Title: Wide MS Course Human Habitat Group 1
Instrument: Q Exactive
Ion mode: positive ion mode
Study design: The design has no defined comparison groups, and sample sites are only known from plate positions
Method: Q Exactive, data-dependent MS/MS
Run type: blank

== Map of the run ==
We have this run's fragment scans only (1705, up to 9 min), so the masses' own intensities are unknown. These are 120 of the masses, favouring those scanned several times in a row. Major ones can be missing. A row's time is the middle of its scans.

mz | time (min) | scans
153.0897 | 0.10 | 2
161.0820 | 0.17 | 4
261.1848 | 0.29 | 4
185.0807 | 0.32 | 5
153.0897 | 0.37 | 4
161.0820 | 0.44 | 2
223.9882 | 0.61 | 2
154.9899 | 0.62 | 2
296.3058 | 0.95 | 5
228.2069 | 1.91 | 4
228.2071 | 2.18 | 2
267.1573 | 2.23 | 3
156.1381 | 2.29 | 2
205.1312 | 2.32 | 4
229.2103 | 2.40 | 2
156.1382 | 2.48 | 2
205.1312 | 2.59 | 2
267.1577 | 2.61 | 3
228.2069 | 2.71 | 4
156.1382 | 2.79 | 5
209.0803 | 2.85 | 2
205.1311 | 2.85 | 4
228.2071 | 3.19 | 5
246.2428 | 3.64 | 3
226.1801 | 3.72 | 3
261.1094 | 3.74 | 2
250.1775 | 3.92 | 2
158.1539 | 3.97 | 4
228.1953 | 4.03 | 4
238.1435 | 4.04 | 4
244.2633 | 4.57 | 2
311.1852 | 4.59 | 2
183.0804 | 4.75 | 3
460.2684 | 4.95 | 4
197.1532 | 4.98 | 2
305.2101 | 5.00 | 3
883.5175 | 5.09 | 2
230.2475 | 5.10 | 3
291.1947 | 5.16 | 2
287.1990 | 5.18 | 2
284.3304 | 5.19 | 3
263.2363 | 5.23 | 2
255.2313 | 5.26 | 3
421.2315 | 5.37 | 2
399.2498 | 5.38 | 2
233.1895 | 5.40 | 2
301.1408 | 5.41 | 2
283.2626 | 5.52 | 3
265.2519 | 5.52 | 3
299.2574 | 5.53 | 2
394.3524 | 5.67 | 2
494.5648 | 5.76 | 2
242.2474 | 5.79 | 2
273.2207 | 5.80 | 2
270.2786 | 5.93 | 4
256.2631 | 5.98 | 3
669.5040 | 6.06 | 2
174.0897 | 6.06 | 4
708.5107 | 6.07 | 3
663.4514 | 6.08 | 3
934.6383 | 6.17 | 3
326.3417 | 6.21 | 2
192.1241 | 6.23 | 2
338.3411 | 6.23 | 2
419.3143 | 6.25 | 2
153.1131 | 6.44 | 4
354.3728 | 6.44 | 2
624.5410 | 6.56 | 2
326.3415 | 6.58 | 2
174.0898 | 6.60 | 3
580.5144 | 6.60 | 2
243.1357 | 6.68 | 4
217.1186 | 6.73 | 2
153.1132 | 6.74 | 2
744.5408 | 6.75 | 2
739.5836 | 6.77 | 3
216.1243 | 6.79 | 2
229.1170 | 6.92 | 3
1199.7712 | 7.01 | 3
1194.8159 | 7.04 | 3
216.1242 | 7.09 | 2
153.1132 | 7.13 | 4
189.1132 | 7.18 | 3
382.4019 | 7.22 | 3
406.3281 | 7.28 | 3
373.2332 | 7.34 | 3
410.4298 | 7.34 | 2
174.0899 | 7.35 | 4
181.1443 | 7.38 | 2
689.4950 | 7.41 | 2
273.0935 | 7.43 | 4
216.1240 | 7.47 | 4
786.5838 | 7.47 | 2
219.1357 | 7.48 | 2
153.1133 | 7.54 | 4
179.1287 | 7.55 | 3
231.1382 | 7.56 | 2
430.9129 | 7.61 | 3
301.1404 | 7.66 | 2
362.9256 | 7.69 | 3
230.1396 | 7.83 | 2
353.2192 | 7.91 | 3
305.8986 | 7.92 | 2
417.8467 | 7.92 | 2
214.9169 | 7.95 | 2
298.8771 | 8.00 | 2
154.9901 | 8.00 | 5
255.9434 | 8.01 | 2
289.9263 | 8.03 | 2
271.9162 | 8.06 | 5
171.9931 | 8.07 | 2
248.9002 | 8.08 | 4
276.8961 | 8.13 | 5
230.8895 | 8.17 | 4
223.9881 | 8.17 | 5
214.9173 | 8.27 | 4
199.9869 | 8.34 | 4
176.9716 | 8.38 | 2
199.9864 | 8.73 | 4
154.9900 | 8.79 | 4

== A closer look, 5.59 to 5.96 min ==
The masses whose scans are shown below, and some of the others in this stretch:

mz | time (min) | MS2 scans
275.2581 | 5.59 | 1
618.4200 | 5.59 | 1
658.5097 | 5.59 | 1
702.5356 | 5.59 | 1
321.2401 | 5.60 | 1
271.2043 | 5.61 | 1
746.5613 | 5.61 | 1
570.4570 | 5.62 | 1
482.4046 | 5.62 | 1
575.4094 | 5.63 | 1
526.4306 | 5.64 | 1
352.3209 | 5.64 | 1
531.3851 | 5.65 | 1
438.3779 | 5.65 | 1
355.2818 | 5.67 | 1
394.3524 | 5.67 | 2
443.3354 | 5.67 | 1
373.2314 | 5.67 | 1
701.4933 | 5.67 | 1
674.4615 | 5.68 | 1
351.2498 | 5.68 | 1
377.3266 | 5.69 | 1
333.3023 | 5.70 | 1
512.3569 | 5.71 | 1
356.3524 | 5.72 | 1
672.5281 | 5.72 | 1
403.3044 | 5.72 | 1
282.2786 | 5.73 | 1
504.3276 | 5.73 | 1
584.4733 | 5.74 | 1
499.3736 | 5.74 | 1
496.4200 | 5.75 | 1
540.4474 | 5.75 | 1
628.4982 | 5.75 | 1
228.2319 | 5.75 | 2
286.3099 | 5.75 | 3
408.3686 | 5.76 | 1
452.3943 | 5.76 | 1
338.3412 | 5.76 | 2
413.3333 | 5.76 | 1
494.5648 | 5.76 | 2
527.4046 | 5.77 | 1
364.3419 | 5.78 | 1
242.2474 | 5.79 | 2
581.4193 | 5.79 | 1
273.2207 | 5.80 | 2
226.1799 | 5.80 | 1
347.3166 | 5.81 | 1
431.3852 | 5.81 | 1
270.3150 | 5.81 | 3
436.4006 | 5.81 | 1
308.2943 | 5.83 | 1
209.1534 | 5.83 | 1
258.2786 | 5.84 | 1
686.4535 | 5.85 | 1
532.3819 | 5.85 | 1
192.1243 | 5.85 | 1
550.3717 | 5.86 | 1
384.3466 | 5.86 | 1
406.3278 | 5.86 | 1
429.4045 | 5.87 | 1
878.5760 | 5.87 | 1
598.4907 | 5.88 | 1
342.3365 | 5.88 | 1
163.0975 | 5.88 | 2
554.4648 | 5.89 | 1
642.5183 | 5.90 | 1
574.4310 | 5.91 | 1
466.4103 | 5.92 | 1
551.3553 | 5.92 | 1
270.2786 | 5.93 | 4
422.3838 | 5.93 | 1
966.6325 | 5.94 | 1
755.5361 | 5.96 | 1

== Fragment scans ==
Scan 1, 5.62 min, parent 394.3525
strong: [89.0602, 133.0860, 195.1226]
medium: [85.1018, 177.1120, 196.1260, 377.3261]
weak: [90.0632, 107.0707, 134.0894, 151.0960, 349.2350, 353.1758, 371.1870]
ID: Ion C21H48NO5+, likely [M+NH4]+ of C21H44O5; structure open. (p = 0.97). Likely class: Organooxygen compounds.
Chance of each structure for C21H44O5 [M+NH4]+:
- 2-[2-[2-(2-tridecoxyethoxy)ethoxy]ethoxy]ethanol, CCCCCCCCCCCCCOCCOCCOCCOCCO (13%)
- 2-[2-[2-(2-tridecan-7-yloxyethoxy)ethoxy]ethoxy]ethanol, CCCCCCC(CCCCCC)OCCOCCOCCOCCO (6%)
- CCCCCCCCCCCC(C)OCCOCCOCCOCCO (in silico) (4%)
- not listed (77%)
Annotated peaks:
- m/z 85.1018 C6H13+
- m/z 107.0707 C4H11O3+
- m/z 151.0960 C6H15O4+
- m/z 195.1226 C8H19O5+ (C13H29N lost)
- m/z 377.3261 C21H45O5+ (NH3 lost)

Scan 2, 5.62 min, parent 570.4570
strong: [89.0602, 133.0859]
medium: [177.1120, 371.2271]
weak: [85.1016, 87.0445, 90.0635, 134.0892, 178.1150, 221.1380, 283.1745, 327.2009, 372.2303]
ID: Ion C29H64NO9+, likely [M+NH4]+ of C29H60O9; structure open. (p = 0.96). Likely class: Organooxygen compounds.
Chance of each structure for C29H60O9 [M+NH4]+:
- CCCCCCCCCCCC(C)OCCOCCOCCOCCOCCOCCOCCOCCO (26%)
- CCCCCCCCCCCCCOCCOCCOCCOCCOCCOCCOCCOCCO (14%)
- CCCCCCCCCCC(CC)OCCOCCOCCOCCOCCOCCOCCOCCO (in silico) (4%)
- CCCCCCC(CCCCCC)OCCOCCOCCOCCOCCOCCOCCOCCO (in silico) (3%)
- not listed (53%)
Annotated peaks:
- m/z 87.0445 C4H7O2+
- m/z 89.0602 C4H9O2+
- m/z 133.0859 C6H13O3+
- m/z 177.1120 C8H17O4+

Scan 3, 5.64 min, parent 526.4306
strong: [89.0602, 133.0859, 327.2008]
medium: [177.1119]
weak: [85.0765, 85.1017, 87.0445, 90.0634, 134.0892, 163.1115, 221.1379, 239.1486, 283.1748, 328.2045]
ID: Ion C27H60NO8+, likely [M+NH4]+ of C27H56O8; structure open. (p = 0.98).
Chance of each structure for C27H56O8 [M+NH4]+:
- CCCCCCCCCCCCCOCCOCCOCCOCCOCCOCCOCCO (19%)
- CCCCCCCCCCCC(C)OCCOCCOCCOCCOCCOCCOCCO (in silico) (10%)
- not listed (71%)
Annotated peaks:
- m/z 85.1017 C6H13+
- m/z 283.1748 C12H27O7+

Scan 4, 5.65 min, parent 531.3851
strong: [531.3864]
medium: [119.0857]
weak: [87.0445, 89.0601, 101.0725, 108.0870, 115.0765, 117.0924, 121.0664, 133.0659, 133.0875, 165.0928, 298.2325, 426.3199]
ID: Comes out with scan 3, and the two masses fit one molecule, C27H56O8, as [M+NH4]+ there and [M+Na]+ here. That would make the ion C27H56NaO8+.
Annotated peaks:
- m/z 87.0445 C4H7O2+
- m/z 115.0765 C6H11O2+
- m/z 119.0857 C9H11+
- m/z 133.0659 C9H9O+
- m/z 531.3864 precursor

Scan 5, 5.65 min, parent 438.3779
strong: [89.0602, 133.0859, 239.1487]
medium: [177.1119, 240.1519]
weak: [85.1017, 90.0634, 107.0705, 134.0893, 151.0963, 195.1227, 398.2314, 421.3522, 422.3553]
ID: Ion C23H52NO6+, likely [M+NH4]+ of C23H48O6; structure open. (p = 0.94). Likely class: Organooxygen compounds.
Chance of each structure for C23H48O6 [M+NH4]+:
- 2-[2-[2-[2-(2-tridecoxyethoxy)ethoxy]ethoxy]ethoxy]ethanol, CCCCCCCCCCCCCOCCOCCOCCOCCOCCO (22%)
- CCCCCCCCCCCC(C)OCCOCCOCCOCCOCCO (in silico) (5%)
- not listed (73%)
Annotated peaks:
- m/z 85.1017 C6H13+
- m/z 151.0963 C6H15O4+
- m/z 195.1227 C8H19O5+
- m/z 239.1487 C10H23O6+ (C13H29N lost)
- m/z 421.3522 C23H49O6+ (NH3 lost)

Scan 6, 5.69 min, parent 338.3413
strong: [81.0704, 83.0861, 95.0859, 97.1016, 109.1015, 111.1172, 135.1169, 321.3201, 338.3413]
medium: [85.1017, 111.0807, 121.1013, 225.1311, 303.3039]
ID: Ion formula C22H44NO+; adduct and structure open. (p = 1.00). Likely class: Fatty Acyls.
Annotated peaks:
- m/z 81.0704 C6H9+
- m/z 83.0861 C6H11+
- m/z 85.1017 C6H13+
- m/z 95.0859 C7H11+
- m/z 97.1016 C7H13+
- m/z 109.1015 C8H13+
- m/z 111.0807 C7H11O+
- m/z 111.1172 C8H15+
- m/z 121.1013 C9H13+
- m/z 135.1169 C10H15+
- m/z 338.3413 precursor

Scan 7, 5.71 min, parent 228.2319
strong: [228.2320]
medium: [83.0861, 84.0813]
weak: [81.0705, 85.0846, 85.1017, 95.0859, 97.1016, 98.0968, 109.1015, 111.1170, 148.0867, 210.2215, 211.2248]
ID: Ion formula C14H30NO+; adduct and structure open. (p = 1.00).
Annotated peaks:
- m/z 81.0705 C6H9+
- m/z 83.0861 C6H11+ (C8H19NO lost)
- m/z 84.0813 C5H10N+ (C9H20O lost)
- m/z 85.1017 C6H13+ (C8H17NO lost)
- m/z 95.0859 C7H11+
- m/z 97.1016 C7H13+ (C7H17NO lost)
- m/z 98.0968 C6H12N+ (C8H18O lost)
- m/z 109.1015 C8H13+
- m/z 111.1170 C8H15+ (C6H15NO lost)
- m/z 210.2215 C14H28N+ (H2O lost)
- m/z 228.2320 precursor

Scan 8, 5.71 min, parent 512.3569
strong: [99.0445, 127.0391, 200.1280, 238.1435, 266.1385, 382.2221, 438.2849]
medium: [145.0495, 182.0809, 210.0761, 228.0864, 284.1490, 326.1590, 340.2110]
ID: Ion formula probably C28H50NO7+. (p = 0.64).
Annotated peaks:
- m/z 99.0445 C5H7O2+
- m/z 127.0391 C6H7O3+
- m/z 145.0495 C6H9O4+
- m/z 182.0809 C9H12NO3+
- m/z 200.1280 C10H18NO3+
- m/z 210.0761 C10H12NO4+
- m/z 228.0864 C10H14NO5+
- m/z 238.1435 C13H20NO3+
- m/z 266.1385 C14H20NO4+
- m/z 284.1490 C14H22NO5+
- m/z 382.2221 C20H32NO6+ (C8H18O lost)
- m/z 438.2849 C24H40NO6+ (C4H10O lost)

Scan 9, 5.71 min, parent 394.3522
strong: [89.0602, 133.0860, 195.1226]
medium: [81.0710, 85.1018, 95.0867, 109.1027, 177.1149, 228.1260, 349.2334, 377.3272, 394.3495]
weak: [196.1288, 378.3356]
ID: Ion C21H48NO5+, likely [M+NH4]+ of C21H44O5; structure open. (p = 0.91). Likely class: Organooxygen compounds.
Chance of each structure for C21H44O5 [M+NH4]+:
- 2-[2-[2-(2-tridecoxyethoxy)ethoxy]ethoxy]ethanol, CCCCCCCCCCCCCOCCOCCOCCOCCO (13%)
- 2-[2-[2-(2-tridecan-7-yloxyethoxy)ethoxy]ethoxy]ethanol, CCCCCCC(CCCCCC)OCCOCCOCCOCCO (6%)
- CCCCCCCCCCCC(C)OCCOCCOCCOCCO (in silico) (4%)
- not listed (77%)
Annotated peaks:
- m/z 81.0710 C6H9+
- m/z 85.1018 C6H13+
- m/z 95.0867 C7H11+
- m/z 195.1226 C8H19O5+ (C13H29N lost)
- m/z 377.3272 C21H45O5+ (NH3 lost)
- m/z 394.3495 precursor

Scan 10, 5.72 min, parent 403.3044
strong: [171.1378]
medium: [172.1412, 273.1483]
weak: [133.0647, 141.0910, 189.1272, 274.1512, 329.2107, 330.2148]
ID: Ion C22H43O6+, likely [M+H]+ of C22H42O6; structure open. (p = 0.87).
Annotated peaks:
- m/z 133.0647 C9H9O+
- m/z 171.1378 C10H19O2+
- m/z 189.1272 C13H17O+

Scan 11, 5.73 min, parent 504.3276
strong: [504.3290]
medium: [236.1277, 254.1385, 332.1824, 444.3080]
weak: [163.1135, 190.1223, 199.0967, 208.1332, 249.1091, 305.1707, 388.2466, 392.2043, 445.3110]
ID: Ion formula probably C27H47NNaO6+. (p = 0.61).
Annotated peaks:
- m/z 190.1223 C12H16NO+
- m/z 199.0967 C10H15O4+
- m/z 208.1332 C12H18NO2+
- m/z 236.1277 C13H18NO3+
- m/z 254.1385 C13H20NO4+
- m/z 388.2466 C21H35NNaO4+ (C6H12O2 lost)
- m/z 392.2043 C19H31NNaO6+ (C8H16 lost)
- m/z 444.3080 C25H43NNaO4+ (C2H4O2 lost)
- m/z 504.3290 precursor

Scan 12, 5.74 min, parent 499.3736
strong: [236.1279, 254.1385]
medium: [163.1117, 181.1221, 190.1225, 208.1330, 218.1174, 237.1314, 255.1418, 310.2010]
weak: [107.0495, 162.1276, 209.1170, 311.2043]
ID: Ion formula probably C27H51N2O6+. (p = 0.61).
Annotated peaks:
- m/z 107.0495 C7H7O+
- m/z 162.1276 C11H16N+
- m/z 163.1117 C11H15O+
- m/z 181.1221 C11H17O2+
- m/z 190.1225 C12H16NO+
- m/z 208.1330 C12H18NO2+
- m/z 218.1174 C13H16NO2+
- m/z 236.1279 C13H18NO3+
- m/z 254.1385 C13H20NO4+
- m/z 310.2010 C17H28NO4+ (C10H23NO2 lost)

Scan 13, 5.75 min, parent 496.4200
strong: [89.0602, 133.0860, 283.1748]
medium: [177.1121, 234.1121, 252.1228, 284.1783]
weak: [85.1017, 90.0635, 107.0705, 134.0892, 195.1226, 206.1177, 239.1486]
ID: Ion C26H58NO7+, likely [M+NH4]+ of C26H54O7; structure open. (p = 0.90). Likely class: Organooxygen compounds.
Annotated peaks:
- m/z 195.1226 C8H19O5+
- m/z 239.1486 C10H23O6+
- m/z 283.1748 C12H27O7+

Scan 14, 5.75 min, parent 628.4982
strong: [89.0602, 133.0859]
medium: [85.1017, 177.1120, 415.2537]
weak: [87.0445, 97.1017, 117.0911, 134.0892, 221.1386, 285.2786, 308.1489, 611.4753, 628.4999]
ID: Level 3: related to the [M+NH4]+ ion of Polidocanol, CCCCCCCCCCCCOCCOCCOCCOCCOCCOCCOCCOCCOCCO, with +C2H4 (+28.0313 Da). So [M+NH4]+ of C32H66O10. Suggests C2H4 more (chain two carbons longer, or two methyls). The scaffold is a hypothesis.
Annotated peaks:
- m/z 85.1017 C6H13+
- m/z 87.0445 C4H7O2+
- m/z 89.0602 C4H9O2+
- m/z 97.1017 C7H13+
- m/z 117.0911 C6H13O2+
- m/z 133.0859 C6H13O3+
- m/z 177.1120 C8H17O4+
- m/z 221.1386 C10H21O5+
- m/z 285.2786 C18H37O2+
- m/z 415.2537 C18H39O10+
- m/z 611.4753 C32H67O10+ (NH3 lost)
- m/z 628.4999 precursor

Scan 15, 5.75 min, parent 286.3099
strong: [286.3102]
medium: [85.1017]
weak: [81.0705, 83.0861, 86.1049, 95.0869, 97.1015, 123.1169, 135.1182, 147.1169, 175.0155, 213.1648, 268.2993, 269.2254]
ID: Ion formula C18H40NO+; adduct and structure open. (p = 0.99).
Annotated peaks:
- m/z 81.0705 C6H9+
- m/z 83.0861 C6H11+
- m/z 85.1017 C6H13+
- m/z 97.1015 C7H13+
- m/z 123.1169 C9H15+
- m/z 286.3102 precursor

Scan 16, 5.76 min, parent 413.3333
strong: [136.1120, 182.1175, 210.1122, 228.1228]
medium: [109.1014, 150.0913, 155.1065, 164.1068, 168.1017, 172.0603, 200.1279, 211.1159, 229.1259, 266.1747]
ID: Low-mass fragments fit 164.1068 C10H14NO+, 155.1065 C9H15O2+, 150.0913 C9H12NO+, 136.1120 C9H14N+, 109.1014 C8H13+.

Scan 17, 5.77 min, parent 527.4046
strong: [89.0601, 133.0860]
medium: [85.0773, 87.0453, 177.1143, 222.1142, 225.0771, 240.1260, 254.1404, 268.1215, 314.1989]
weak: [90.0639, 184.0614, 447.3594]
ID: Ion formula probably C29H55N2O6+. (p = 0.51).
Annotated peaks:
- m/z 184.0614 C8H10NO4+
- m/z 225.0771 C11H13O5+
- m/z 240.1260 C15H16N2O+•
- m/z 447.3594 C27H47N2O3+

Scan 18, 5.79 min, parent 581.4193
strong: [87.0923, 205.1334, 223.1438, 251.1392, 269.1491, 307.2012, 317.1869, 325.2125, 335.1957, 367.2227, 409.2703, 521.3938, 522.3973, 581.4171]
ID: Low-mass fragments fit 87.0923 C4H11N2+.

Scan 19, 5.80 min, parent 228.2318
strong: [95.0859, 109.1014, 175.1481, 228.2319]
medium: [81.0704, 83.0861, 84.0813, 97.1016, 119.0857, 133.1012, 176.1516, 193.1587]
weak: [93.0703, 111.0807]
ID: Ion formula C14H30NO+; adduct and structure open. (p = 0.97).
Annotated peaks:
- m/z 81.0704 C6H9+
- m/z 83.0861 C6H11+ (C8H19NO lost)
- m/z 84.0813 C5H10N+ (C9H20O lost)
- m/z 93.0703 C7H9+
- m/z 95.0859 C7H11+
- m/z 97.1016 C7H13+ (C7H17NO lost)
- m/z 109.1014 C8H13+
- m/z 111.0807 C7H11O+
- m/z 228.2319 precursor

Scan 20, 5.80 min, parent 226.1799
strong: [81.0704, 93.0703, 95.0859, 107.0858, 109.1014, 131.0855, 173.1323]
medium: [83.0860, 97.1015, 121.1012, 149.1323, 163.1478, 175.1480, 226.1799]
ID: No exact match. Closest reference: Brassylic acid, O=C(O)CCCCCCCCCCCC(=O)O ([M+H-H2O]+ 227.1642), shifted by -0.9840 (+HN -O). Ion formula C13H24NO2+. Likely change: O replaced by NH (such as acid to amide). The link is tentative.
Annotated peaks:
- m/z 81.0704 C6H9+ (C7H15NO2 lost)
- m/z 83.0860 C6H11+ (C7H13NO2 lost)
- m/z 93.0703 C7H9+ (C6H15NO2 lost)
- m/z 95.0859 C7H11+ (C6H13NO2 lost)
- m/z 97.1015 C7H13+ (C6H11NO2 lost)
- m/z 107.0858 C8H11+ (C5H13NO2 lost)
- m/z 109.1014 C8H13+ (C5H11NO2 lost)
- m/z 121.1012 C9H13+ (C4H11NO2 lost)
- m/z 131.0855 C10H11+
- m/z 149.1323 C11H17+ (C2H7NO2 lost)
- m/z 163.1478 C12H19+ (CH5NO2 lost)
- m/z 173.1323 C13H17+ (2 H2O + NH3 lost)
- m/z 226.1799 precursor

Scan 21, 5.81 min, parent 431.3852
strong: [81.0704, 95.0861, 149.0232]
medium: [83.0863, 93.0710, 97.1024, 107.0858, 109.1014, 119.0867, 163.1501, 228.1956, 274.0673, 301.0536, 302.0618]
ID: Low-mass fragments fit 149.0232 C8H5O3+, 109.1014 C8H13+, 107.0858 C8H11+, 95.0861 C7H11+, 81.0704 C6H9+. Possible markers: 149.0232 (phthalate).

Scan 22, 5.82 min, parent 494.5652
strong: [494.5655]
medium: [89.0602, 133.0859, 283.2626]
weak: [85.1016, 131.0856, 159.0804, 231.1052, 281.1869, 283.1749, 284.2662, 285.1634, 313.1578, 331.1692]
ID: Low-mass fragments fit 159.0804 C11H11O+, 133.0859 C6H13O3+, 131.0856 C10H11+, 89.0602 C4H9O2+, 85.1016 C6H13+. Possible markers: 133.0859 (polyethylene glycol unit), 89.0602 (polyethylene glycol unit).

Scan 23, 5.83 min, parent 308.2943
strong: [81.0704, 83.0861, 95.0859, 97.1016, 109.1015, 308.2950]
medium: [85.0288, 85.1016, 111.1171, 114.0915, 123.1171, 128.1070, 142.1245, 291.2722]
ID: Ion formula C20H38NO+; adduct and structure open. (p = 1.00).
Annotated peaks:
- m/z 81.0704 C6H9+
- m/z 83.0861 C6H11+
- m/z 85.1016 C6H13+
- m/z 95.0859 C7H11+
- m/z 97.1016 C7H13+
- m/z 109.1015 C8H13+ (C12H25NO lost)
- m/z 111.1171 C8H15+ (C12H23NO lost)
- m/z 114.0915 C6H12NO+ (C14H26 lost)
- m/z 123.1171 C9H15+ (C11H23NO lost)
- m/z 128.1070 C7H14NO+ (C13H24 lost)
- m/z 308.2950 precursor

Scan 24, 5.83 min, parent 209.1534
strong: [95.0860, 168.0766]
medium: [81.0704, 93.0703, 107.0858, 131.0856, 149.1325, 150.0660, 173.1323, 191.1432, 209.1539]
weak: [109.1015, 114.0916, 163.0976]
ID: Ion formula C13H21O2+; adduct and structure open.

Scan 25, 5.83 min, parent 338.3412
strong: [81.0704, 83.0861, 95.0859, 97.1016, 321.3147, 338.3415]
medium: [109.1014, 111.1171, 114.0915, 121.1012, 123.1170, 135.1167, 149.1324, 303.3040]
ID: Ion formula C22H44NO+; adduct and structure open. (p = 1.00). Likely class: Fatty Acyls.
Annotated peaks:
- m/z 81.0704 C6H9+
- m/z 83.0861 C6H11+
- m/z 95.0859 C7H11+
- m/z 97.1016 C7H13+
- m/z 109.1014 C8H13+
- m/z 111.1171 C8H15+
- m/z 114.0915 C6H12NO+
- m/z 121.1012 C9H13+
- m/z 123.1170 C9H15+
- m/z 135.1167 C10H15+
- m/z 149.1324 C11H17+
- m/z 338.3415 precursor

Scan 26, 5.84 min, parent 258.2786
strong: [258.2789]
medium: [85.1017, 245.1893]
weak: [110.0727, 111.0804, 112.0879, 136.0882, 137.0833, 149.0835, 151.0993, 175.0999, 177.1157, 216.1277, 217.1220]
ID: Ion formula probably C16H36NO+.

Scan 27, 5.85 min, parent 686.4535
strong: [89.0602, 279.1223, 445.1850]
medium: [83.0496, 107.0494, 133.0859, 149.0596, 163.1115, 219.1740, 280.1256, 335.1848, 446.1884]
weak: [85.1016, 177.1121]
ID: Low-mass fragments fit 133.0859 C6H13O3+, 107.0494 C7H7O+, 89.0602 C4H9O2+, 85.1016 C6H13+, 83.0496 C5H7O+. Possible markers: 133.0859 (polyethylene glycol unit), 89.0602 (polyethylene glycol unit).

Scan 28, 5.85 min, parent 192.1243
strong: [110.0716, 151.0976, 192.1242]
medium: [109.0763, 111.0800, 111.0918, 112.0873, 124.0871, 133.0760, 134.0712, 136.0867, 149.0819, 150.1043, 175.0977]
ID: Ion formula C9H14N5+; adduct and structure open. (p = 0.96).
Annotated peaks:
- m/z 109.0763 C6H9N2+ (C3H5N3 lost)
- m/z 110.0716 C5H8N3+ (C4H6N2 lost)
- m/z 111.0918 C6H11N2+ (C3H3N3 lost)
- m/z 112.0873 C5H10N3+ (C4H4N2 lost)
- m/z 124.0871 C6H10N3+ (C3H4N2 lost)
- m/z 133.0760 C8H9N2+ (CH5N3 lost)
- m/z 134.0712 C7H8N3+ (C2H6N2 lost)
- m/z 136.0867 C7H10N3+ (C2H4N2 lost)
- m/z 149.0819 C7H9N4+ (C2H5N lost)
- m/z 151.0976 C7H11N4+ (C2H3N lost)
- m/z 175.0977 C9H11N4+ (NH3 lost)
- m/z 192.1242 precursor

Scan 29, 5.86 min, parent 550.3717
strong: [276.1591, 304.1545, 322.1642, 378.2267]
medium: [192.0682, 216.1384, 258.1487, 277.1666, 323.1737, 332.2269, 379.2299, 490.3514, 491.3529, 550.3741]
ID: Ion formula probably C31H52NO7+.

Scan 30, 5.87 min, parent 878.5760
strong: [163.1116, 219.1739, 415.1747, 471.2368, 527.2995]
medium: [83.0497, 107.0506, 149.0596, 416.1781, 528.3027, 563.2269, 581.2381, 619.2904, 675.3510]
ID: Low-mass fragments fit 163.1116 C11H15O+, 83.0497 C5H7O+.

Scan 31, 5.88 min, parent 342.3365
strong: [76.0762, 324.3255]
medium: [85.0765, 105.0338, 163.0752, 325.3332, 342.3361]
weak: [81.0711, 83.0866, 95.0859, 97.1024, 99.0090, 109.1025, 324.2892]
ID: Ion C21H44NO2+, likely [M+H]+ of C21H43NO2; structure open.

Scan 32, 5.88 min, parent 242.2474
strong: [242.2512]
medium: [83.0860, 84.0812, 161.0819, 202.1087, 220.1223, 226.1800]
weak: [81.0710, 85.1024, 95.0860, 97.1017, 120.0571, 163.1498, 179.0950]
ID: Low-mass fragments fit 97.1017 C7H13+, 84.0812 C5H10N+, 83.0860 C6H11+. Possible markers: 84.0812 (lysine or pipecolate immonium).

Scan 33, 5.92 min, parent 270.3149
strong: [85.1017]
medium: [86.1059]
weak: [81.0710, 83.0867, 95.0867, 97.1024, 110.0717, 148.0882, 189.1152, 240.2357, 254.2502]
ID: Candidate ion formulas, none certain: C18H40N+ 0.59. If C18H40N+: fragments: 85.1017 C6H13+, 83.0867 C6H11+.

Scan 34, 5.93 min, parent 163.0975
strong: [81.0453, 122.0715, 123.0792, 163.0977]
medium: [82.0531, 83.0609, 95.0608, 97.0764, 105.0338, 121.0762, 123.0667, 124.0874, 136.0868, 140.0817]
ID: Ion formula C8H11N4+; adduct and structure open. (p = 1.00).
Annotated peaks:
- m/z 81.0453 C4H5N2+ (C4H6N2 lost)
- m/z 83.0609 C4H7N2+ (C4H4N2 lost)
- m/z 95.0608 C5H7N2+ (C3H4N2 lost)
- m/z 97.0764 C5H9N2+ (C3H2N2 lost)
- m/z 121.0762 C7H9N2+ (CH2N2 lost)
- m/z 122.0715 C6H8N3+ (C2H3N lost)
- m/z 123.0667 C5H7N4+ (C3H4 lost)
- m/z 123.0792 C6H9N3+•
- m/z 124.0874 C6H10N3+ (C2HN lost)
- m/z 136.0868 C7H10N3+ (HCN lost)
- m/z 163.0977 precursor

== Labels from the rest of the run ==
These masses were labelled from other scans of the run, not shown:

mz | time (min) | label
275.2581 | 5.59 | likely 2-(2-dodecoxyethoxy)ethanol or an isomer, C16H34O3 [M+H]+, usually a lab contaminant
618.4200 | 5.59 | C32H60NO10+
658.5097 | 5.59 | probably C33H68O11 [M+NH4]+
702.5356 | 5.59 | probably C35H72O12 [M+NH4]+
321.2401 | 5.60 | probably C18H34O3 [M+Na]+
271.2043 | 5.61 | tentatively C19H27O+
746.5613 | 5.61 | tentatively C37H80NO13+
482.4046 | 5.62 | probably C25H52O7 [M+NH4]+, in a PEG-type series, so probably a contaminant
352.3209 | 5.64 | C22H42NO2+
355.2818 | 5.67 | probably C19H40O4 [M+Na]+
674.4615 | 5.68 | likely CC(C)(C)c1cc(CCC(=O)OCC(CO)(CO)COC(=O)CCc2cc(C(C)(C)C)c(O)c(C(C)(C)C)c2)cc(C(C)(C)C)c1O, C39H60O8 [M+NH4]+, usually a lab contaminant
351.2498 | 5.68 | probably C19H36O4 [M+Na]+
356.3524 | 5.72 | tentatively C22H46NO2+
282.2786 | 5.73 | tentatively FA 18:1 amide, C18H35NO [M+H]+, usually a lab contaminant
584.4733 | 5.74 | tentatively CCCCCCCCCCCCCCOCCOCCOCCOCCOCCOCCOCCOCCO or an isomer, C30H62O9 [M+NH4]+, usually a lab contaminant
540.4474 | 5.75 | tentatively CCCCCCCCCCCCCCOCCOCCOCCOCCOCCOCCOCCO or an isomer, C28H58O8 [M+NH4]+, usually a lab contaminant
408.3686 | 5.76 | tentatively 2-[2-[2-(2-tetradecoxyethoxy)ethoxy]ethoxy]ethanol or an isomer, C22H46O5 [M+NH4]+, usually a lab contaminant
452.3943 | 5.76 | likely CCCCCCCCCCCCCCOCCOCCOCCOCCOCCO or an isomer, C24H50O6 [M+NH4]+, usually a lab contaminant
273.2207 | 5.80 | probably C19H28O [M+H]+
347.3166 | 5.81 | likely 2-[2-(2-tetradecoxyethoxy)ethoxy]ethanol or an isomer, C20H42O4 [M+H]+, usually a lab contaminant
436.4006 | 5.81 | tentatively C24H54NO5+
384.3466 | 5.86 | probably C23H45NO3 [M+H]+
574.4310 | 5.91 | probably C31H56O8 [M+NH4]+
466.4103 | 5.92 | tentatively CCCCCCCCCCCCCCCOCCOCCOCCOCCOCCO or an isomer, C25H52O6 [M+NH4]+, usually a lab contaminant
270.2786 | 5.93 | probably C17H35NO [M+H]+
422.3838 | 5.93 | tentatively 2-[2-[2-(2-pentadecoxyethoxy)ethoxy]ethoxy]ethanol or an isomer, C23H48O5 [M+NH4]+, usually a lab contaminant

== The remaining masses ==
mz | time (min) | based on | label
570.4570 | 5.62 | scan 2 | probably C29H60O9 [M+NH4]+, in a PEG-type series, so probably a contaminant
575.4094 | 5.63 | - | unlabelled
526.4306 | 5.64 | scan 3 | probably C27H56O8 [M+NH4]+, in a PEG-type series, so probably a contaminant
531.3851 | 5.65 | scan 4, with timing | probably [M+Na]+ of the molecule that gives 526.4306 (C27H56O8), in a PEG-type series, so probably a contaminant
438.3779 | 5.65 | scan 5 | probably C23H48O6 [M+NH4]+, in a PEG-type series, so probably a contaminant
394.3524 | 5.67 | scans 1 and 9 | probably C21H44O5 [M+NH4]+, in a PEG-type series, so probably a contaminant
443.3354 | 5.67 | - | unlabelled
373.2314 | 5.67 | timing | probably [M+2Na-H]+ of the molecule that gives 351.2498 (C19H36O4)
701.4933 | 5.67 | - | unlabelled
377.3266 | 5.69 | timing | probably [M+H]+ of the molecule that gives 394.3524 (C21H44O5), in a PEG-type series, so probably a contaminant
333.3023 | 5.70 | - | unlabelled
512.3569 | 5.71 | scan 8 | tentatively C28H50NO7+
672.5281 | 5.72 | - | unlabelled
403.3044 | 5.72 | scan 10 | probably C22H42O6 [M+H]+
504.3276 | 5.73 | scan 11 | tentatively C27H47NNaO6+
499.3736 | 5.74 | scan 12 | tentatively C27H51N2O6+
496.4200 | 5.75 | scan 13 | probably C26H54O7 [M+NH4]+, in a PEG-type series, so probably a contaminant
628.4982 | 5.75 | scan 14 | probably C32H66O10 [M+NH4]+, in a PEG-type series, so probably a contaminant
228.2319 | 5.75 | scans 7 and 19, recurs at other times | C14H30NO+ (perhaps background, or a peak's tail)
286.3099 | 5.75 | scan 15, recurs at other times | C18H40NO+ (perhaps background, or a peak's tail)
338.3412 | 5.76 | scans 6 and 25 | C22H44NO+
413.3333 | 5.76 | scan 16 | unlabelled
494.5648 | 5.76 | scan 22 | unlabelled
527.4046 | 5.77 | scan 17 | tentatively C29H55N2O6+
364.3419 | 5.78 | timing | probably [M+NH4]+ of the molecule that gives 347.3166 (likely 2-[2-(2-tetradecoxyethoxy)ethoxy]ethanol or an isomer), usually a lab contaminant
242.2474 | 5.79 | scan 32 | unlabelled
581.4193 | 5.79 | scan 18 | unlabelled
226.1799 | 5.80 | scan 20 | C13H24NO2+
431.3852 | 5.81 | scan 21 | unlabelled
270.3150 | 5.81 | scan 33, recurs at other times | unlabelled (perhaps background, or a peak's tail)
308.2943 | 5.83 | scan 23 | C20H38NO+
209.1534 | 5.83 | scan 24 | probably C13H21O2+
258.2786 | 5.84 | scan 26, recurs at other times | tentatively C16H36NO+ (perhaps background, or a peak's tail)
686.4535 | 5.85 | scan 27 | unlabelled
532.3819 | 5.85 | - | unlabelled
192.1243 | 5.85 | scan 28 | C9H14N5+
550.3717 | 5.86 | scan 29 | tentatively C31H52NO7+
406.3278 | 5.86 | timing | probably [M+Na]+ of the molecule that gives 384.3466 (C23H45NO3)
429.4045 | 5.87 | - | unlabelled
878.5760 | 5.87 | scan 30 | unlabelled
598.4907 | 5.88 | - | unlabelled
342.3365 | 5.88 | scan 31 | probably C21H43NO2 [M+H]+
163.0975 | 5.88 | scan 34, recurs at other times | C8H11N4+ (perhaps background, or a peak's tail)
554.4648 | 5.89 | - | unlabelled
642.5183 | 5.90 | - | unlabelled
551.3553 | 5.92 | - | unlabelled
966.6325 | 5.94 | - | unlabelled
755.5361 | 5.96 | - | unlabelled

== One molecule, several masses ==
- At 5.64 min, 2 masses probably come from one molecule, C27H56O8, in a PEG-type series, so probably a contaminant: 526.4306 [M+NH4]+ and 531.3851 [M+Na]+.
- At 5.67 min, 2 masses probably come from one molecule, C21H44O5, in a PEG-type series, so probably a contaminant: 394.3524 [M+NH4]+ and 377.3266 [M+H]+.
- At 5.68 min, 2 masses probably come from one molecule, C19H36O4: 351.2498 [M+Na]+ and 373.2314 [M+2Na-H]+.
- At 5.81 min, 2 masses probably come from one molecule, likely 2-[2-(2-tetradecoxyethoxy)ethoxy]ethanol or an isomer (C20H42O4), usually a lab contaminant: 347.3166 [M+H]+ and 364.3419 [M+NH4]+.
- At 5.86 min, 2 masses probably come from one molecule, C23H45NO3: 384.3466 [M+H]+ and 406.3278 [M+Na]+.